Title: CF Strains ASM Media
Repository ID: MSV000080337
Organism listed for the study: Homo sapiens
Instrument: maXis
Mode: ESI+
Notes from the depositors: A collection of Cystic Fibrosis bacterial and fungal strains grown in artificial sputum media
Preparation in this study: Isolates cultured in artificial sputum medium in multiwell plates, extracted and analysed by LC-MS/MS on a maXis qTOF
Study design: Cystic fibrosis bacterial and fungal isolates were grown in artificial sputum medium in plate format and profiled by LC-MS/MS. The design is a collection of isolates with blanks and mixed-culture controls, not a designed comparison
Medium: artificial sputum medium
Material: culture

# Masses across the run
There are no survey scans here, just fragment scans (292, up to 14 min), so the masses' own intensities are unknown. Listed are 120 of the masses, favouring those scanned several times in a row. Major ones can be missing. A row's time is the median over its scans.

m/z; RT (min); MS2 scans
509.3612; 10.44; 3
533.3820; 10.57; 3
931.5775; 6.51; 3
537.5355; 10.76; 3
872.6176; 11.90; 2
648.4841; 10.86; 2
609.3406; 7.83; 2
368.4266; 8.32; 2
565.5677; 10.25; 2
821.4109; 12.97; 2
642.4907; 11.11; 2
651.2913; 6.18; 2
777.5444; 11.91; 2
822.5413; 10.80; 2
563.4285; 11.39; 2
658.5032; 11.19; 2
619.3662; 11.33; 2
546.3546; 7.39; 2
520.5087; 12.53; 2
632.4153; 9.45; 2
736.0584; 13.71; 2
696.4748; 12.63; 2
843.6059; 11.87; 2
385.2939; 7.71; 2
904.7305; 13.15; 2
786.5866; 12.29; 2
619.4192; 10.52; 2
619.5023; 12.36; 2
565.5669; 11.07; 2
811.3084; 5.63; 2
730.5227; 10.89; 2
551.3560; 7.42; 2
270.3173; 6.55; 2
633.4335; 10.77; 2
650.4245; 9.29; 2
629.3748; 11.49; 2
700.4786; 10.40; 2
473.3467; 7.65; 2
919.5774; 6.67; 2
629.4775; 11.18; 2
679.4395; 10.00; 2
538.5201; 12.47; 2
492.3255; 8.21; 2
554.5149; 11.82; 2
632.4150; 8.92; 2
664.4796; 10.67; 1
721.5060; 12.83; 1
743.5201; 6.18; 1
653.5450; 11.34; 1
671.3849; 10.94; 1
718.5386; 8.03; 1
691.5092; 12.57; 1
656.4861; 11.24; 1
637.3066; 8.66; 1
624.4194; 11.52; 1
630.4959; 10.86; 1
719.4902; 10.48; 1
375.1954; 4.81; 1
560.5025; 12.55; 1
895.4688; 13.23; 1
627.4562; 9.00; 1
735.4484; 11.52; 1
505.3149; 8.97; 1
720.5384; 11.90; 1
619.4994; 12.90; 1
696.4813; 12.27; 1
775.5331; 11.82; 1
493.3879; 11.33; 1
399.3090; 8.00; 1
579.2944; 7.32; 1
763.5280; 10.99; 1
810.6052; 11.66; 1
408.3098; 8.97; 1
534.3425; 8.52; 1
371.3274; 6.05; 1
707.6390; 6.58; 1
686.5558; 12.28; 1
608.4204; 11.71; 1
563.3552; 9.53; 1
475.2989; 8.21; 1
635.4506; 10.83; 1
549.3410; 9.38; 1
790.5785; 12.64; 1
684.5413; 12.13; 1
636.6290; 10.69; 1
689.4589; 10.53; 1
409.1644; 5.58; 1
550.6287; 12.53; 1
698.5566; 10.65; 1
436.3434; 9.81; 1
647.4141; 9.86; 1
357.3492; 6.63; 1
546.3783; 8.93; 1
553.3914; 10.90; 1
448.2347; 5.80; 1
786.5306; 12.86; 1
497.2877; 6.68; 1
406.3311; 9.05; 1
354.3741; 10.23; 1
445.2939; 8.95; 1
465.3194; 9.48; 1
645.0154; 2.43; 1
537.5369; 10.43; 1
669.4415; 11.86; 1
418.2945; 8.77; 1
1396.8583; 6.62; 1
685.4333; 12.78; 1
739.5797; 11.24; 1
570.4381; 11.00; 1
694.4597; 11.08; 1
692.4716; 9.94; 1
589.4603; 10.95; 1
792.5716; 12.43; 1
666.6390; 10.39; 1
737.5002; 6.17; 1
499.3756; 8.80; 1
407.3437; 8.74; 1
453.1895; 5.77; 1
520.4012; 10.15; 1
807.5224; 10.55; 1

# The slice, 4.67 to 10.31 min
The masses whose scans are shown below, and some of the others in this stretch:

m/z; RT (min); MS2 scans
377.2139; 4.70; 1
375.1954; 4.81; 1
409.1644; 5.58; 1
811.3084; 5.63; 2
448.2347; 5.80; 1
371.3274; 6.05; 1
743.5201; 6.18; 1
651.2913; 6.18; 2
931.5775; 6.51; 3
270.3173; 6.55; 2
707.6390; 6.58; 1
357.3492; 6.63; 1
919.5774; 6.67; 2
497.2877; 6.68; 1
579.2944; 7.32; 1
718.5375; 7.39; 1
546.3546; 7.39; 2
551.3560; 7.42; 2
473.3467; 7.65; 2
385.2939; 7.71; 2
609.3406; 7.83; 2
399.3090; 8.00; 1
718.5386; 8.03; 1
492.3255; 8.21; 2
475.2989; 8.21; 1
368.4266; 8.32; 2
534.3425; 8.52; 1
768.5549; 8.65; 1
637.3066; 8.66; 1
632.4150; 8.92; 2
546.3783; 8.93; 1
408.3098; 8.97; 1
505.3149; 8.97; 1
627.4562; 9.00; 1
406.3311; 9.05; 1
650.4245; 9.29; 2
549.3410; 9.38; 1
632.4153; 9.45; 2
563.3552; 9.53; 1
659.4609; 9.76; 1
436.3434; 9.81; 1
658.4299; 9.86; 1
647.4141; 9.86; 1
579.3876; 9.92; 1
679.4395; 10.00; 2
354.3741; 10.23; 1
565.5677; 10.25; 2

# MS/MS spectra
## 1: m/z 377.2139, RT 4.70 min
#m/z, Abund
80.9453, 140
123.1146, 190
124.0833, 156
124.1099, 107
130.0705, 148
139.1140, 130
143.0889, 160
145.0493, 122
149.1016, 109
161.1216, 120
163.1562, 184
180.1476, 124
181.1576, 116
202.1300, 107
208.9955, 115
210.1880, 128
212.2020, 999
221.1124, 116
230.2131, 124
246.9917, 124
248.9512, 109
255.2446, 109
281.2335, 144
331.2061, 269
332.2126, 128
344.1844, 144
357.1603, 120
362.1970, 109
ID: Neutral losses: CH2O2 to 331.2061. Fragments with one fitting formula: 163.1562 C6H19N4O+. Formula candidates: C14H29N6O6+ 0.14.

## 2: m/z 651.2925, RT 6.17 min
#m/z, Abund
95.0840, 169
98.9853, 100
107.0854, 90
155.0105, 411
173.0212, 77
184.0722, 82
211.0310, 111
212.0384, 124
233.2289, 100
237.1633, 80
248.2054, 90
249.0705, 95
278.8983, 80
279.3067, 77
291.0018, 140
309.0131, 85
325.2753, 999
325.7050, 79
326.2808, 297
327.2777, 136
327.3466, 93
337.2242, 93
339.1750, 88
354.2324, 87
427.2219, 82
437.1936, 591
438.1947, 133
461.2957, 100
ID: Fragments with one fitting formula: 107.0854 C8H11+.

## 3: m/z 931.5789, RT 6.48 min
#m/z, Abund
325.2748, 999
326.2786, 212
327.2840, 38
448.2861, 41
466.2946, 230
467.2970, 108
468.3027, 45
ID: Ion formula probably C44H89N2O14P2+. Confidence 0.81.

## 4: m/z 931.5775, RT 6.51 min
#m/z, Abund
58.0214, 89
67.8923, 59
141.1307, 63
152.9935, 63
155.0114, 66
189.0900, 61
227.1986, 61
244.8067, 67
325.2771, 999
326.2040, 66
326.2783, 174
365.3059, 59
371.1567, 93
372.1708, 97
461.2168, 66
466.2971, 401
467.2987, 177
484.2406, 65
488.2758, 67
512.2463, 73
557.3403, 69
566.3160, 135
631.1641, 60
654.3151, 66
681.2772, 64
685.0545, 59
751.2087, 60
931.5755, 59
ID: Ion formula probably C44H89N2O14P2+. This scan alone may not settle the call. Confidence 0.79.
Assigned peaks: m/z 931.5755 precursor; m/z 189.0900 C12H13O2+; m/z 155.0114 C3H8O5P+

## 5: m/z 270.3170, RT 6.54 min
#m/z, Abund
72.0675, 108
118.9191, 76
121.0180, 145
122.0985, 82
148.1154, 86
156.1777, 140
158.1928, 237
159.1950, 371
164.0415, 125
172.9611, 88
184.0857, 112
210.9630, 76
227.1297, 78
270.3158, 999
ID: Ion formula probably C18H40N+. This scan alone may not settle the call. Some main peaks are unassigned, so the spectrum may be mixed.

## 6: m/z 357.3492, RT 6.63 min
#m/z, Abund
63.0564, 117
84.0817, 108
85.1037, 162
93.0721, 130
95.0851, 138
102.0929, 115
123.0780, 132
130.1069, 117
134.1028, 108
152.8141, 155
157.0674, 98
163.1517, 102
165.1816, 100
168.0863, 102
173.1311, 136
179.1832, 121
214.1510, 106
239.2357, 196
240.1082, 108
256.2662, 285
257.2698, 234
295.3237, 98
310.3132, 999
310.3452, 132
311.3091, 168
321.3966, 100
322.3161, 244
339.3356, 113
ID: Neutral losses: C2H6O to 311.3091. Fragments with one fitting formula: 84.0817 C5H10N+.

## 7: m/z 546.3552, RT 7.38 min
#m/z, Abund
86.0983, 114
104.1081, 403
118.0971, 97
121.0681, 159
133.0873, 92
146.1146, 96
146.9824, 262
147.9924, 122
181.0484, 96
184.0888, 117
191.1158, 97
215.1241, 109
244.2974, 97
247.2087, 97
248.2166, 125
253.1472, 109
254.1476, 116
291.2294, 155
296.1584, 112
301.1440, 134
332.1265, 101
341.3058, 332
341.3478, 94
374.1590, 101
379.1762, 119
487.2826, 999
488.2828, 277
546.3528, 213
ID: A weak lead: LPC 18:0, C26H54NO7P, [M+Na]+. Confidence 0.55.
Assigned peaks: m/z 546.3528 precursor; m/z 487.2826 C23H45NaO7P+ loss of C3H9N; m/z 341.3058 C21H41O3+; m/z 291.2294 C17H32NaO2+; m/z 215.1241 C9H20NaO4+; m/z 146.9824 C2H5NaO4P+; m/z 104.1081 C5H14NO+

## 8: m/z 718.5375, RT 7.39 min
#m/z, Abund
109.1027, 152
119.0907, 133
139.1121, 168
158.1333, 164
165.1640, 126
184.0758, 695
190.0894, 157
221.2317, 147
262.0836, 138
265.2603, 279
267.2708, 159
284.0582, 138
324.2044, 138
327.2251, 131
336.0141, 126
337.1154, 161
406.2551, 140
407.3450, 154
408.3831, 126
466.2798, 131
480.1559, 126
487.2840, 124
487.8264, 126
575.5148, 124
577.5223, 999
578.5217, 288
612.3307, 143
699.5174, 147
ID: The ion is C39H77NO8P+. Confidence 0.98.
Assigned peaks: m/z 577.5223 C37H69O4+; m/z 575.5148 C34H72O4P+; m/z 408.3831 C26H50NO2+; m/z 262.0836 C10H17NO5P+; m/z 184.0758 C12H10NO+; m/z 165.1640 C12H21+; m/z 139.1121 C9H15O+

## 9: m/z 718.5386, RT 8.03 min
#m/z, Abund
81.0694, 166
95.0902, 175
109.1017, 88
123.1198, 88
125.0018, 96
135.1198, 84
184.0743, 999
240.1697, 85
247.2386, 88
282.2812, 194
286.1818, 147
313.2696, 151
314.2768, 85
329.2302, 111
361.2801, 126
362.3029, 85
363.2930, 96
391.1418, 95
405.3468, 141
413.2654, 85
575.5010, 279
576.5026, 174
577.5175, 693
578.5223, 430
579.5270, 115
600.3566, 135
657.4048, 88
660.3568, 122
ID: The ion is C39H77NO8P+. Confidence 0.98.
Assigned peaks: m/z 577.5175 C37H69O4+; m/z 575.5010 C37H67O4+; m/z 413.2654 C19H42O7P+; m/z 405.3468 C23H50O3P+; m/z 329.2302 C18H33O5+; m/z 286.1818 C18H24NO2+; m/z 282.2812 C18H36NO+; m/z 109.1017 C8H13+; m/z 81.0694 C6H9+

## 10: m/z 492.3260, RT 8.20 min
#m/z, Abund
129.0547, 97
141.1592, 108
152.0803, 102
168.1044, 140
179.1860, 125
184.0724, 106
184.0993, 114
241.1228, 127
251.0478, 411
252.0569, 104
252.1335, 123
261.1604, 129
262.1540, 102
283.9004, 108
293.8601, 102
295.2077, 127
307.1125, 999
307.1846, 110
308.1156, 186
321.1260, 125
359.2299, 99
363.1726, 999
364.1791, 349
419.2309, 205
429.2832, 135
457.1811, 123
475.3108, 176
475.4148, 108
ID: Ion formula probably C30H42N3O3+. This scan alone may not settle the call.

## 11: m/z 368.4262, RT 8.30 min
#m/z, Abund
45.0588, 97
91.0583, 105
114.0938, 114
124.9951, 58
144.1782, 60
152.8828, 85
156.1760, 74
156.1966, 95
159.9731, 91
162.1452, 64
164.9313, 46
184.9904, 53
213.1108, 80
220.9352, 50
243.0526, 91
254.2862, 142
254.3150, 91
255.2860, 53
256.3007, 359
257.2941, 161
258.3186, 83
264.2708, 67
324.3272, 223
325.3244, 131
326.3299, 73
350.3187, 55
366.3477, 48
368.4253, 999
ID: C25H54N+; most likely C25H54N as [M]+. No structure assigned.

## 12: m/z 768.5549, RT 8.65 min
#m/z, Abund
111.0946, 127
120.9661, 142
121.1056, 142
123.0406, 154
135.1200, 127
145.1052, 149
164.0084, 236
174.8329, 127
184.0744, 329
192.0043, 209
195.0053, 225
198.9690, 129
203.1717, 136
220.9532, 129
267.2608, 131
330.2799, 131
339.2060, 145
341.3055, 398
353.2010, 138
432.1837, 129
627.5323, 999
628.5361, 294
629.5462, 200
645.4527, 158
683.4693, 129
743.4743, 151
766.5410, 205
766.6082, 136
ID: The ion is C43H79NO8P+. Confidence 0.94.
Assigned peaks: m/z 683.4693 C38H68O8P+ loss of C5H11N; m/z 645.4527 C35H66O8P+; m/z 627.5323 C41H71O4+; m/z 341.3055 C21H41O3+; m/z 339.2060 C19H32O3P+; m/z 330.2799 C22H36NO+; m/z 195.0053 C5H8O6P+; m/z 192.0043 C5H7NO5P+

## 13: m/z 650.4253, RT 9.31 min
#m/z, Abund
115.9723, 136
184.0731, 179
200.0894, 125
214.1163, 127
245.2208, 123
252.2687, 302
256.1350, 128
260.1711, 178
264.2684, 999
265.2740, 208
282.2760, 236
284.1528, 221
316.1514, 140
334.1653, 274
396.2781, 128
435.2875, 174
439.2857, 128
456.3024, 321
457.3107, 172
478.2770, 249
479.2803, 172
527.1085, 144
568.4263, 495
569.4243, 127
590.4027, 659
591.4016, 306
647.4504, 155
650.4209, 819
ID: Neutral losses: C2H4O2 to 590.4027.

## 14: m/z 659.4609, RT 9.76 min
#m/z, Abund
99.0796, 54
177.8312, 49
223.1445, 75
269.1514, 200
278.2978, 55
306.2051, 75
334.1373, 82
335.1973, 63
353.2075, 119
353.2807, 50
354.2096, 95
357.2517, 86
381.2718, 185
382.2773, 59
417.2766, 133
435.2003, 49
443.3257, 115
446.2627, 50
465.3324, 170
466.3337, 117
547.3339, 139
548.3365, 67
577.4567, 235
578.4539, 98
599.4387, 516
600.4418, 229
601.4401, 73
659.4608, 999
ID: C36H64N2NaO7+; most likely C36H64N2O7 as [M+Na]+. No structure assigned. Confidence 0.85.
Assigned peaks: m/z 659.4608 precursor; m/z 601.4401 C35H62NaO6+ loss of CH2N2O; m/z 599.4387 C34H60N2NaO5+ loss of C2H4O2; m/z 547.3339 C28H48N2NaO7+; m/z 417.2766 C24H37N2O4+; m/z 99.0796 C6H11O+

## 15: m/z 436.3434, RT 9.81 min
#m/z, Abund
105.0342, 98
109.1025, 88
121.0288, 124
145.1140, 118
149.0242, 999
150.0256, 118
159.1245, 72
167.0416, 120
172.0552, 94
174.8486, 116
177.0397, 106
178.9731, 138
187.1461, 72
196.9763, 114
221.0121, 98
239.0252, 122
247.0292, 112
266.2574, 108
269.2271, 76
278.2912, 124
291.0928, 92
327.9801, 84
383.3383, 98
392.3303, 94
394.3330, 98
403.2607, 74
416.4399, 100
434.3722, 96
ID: Ion formula probably C26H46NO4+. Some main peaks are unassigned, so the spectrum may be mixed.

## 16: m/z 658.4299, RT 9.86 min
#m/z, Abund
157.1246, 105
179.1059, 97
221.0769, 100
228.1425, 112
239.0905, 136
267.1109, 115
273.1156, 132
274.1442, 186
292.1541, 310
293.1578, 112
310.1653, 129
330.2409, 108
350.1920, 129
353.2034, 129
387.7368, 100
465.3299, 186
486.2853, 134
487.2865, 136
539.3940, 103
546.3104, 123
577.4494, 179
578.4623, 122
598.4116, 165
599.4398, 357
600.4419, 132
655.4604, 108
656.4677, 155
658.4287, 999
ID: Neutral losses: C2H4O2 to 598.4116, HPO3 to 578.4623.

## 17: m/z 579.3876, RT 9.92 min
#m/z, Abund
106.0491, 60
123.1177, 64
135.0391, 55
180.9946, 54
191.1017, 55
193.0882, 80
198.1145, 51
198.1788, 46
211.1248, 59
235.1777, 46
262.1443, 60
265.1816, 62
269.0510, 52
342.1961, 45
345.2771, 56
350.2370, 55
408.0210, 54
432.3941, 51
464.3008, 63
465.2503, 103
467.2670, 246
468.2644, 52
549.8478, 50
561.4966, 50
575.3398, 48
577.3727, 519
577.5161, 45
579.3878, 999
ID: Fragments with one fitting formula: 123.1177 C9H15+, 106.0491 C3H8NO3+.

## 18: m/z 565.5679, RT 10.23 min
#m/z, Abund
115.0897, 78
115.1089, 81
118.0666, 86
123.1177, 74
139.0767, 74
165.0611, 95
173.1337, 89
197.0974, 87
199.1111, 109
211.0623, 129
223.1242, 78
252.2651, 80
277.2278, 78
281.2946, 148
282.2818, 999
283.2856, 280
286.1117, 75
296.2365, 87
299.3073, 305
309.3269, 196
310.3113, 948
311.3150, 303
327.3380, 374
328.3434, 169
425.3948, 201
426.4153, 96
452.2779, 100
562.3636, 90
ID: Ion formula probably C36H73N2O2+. Confidence 0.58.
Ranked candidates for C36H72N2O2 [M+H]+: N-[2-(hexadecanoylamino)ethyl]octadecanamide, CCCCCCCCCCCCCCCCCC(=O)NCCNC(=O)CCCCCCCCCCCCCCC: 0.29; N-[4-(hexadecanoylamino)butyl]hexadecanamide, CCCCCCCCCCCCCCCC(=O)NCCCCNC(=O)CCCCCCCCCCCCCCC: 0.11; not listed: 0.60
Assigned peaks: m/z 327.3380 C20H43N2O+; m/z 310.3113 C20H40NO+; m/z 309.3269 C20H41N2+; m/z 299.3073 C18H39N2O+; m/z 281.2946 C18H37N2+; m/z 173.1337 C13H17+; m/z 139.0767 C8H11O2+; m/z 123.1177 C9H15+

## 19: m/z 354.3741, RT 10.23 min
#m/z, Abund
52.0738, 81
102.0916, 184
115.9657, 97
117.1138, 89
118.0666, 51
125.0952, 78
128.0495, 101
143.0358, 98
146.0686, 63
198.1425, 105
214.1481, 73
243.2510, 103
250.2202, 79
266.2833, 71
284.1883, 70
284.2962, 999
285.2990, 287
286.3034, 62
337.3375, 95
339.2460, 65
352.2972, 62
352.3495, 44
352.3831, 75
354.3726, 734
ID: C23H48NO+; most likely C23H47NO as [M+H]+. No structure assigned. Confidence 0.90.
Ranked candidates for C23H47NO [M+H]+: amylamine-C18:0, CCCCCCCCCCCCCCCCCC(=O)NCCCCC: 0.05; N-octadecylpentanamide, CCCCCCCCCCCCCCCCCCNC(=O)CCCC: 0.05; not listed: 0.90
Assigned peaks: m/z 354.3726 precursor; m/z 284.2962 C18H38NO+ loss of C5H10; m/z 266.2833 C18H36N+ loss of C5H12O; m/z 125.0952 C8H13O+; m/z 102.0916 C5H12NO+

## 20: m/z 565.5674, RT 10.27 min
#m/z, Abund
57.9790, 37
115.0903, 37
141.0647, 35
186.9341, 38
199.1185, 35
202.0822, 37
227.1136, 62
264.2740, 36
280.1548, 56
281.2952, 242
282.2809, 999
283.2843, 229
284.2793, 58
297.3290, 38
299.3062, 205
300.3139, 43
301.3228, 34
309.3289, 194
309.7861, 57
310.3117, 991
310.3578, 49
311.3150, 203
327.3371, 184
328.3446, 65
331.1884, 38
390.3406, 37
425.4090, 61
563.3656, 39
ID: Likely N-[2-(hexadecanoylamino)ethyl]octadecanamide, CCCCCCCCCCCCCCCCCC(=O)NCCNC(=O)CCCCCCCCCCCCCCC or a close isomer (C36H72N2O2, [M+H]+). Confidence 0.71.
Assigned peaks: m/z 425.4090 C26H53N2O2+; m/z 327.3371 C20H43N2O+; m/z 310.3117 C20H40NO+; m/z 309.3289 C20H41N2+; m/z 299.3062 C18H39N2O+; m/z 282.2809 C18H36NO+; m/z 281.2952 C18H37N2+

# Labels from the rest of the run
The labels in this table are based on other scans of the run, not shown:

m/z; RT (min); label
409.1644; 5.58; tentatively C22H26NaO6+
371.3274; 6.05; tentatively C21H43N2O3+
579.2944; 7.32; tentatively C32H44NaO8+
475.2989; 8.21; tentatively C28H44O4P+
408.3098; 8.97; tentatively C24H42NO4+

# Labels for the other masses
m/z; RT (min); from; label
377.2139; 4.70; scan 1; unknown
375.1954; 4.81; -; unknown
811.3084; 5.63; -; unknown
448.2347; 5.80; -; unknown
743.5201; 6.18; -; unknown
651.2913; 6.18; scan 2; unknown
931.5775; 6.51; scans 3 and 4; tentatively C44H89N2O14P2+
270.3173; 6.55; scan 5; tentatively C18H40N+ (the spectrum may be mixed)
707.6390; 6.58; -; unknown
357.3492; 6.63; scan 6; unknown
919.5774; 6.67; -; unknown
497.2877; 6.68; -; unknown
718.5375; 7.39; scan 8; C39H77NO8P+
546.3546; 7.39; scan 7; tentatively LPC 18:0, C26H54NO7P [M+Na]+
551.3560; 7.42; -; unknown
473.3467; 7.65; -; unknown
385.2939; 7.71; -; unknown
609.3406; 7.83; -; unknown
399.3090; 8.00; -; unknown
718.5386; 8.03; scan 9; C39H77NO8P+
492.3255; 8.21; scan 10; tentatively C30H42N3O3+
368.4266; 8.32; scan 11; probably C25H54N [M]+
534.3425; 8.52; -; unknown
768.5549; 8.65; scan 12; C43H79NO8P+
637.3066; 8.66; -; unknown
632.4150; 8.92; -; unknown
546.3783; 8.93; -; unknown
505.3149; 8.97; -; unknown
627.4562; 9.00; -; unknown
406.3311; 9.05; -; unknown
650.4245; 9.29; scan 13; unknown
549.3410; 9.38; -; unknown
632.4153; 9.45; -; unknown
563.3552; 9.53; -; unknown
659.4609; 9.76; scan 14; probably C36H64N2O7 [M+Na]+
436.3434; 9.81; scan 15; tentatively C26H46NO4+ (the spectrum may be mixed)
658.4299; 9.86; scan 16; unknown
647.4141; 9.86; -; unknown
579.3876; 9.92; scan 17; unknown
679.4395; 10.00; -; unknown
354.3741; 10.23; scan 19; probably C23H47NO [M+H]+
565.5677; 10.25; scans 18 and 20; likely N-[2-(hexadecanoylamino)ethyl]octadecanamide or an isomer, C36H72N2O2 [M+H]+, usually a lab contaminant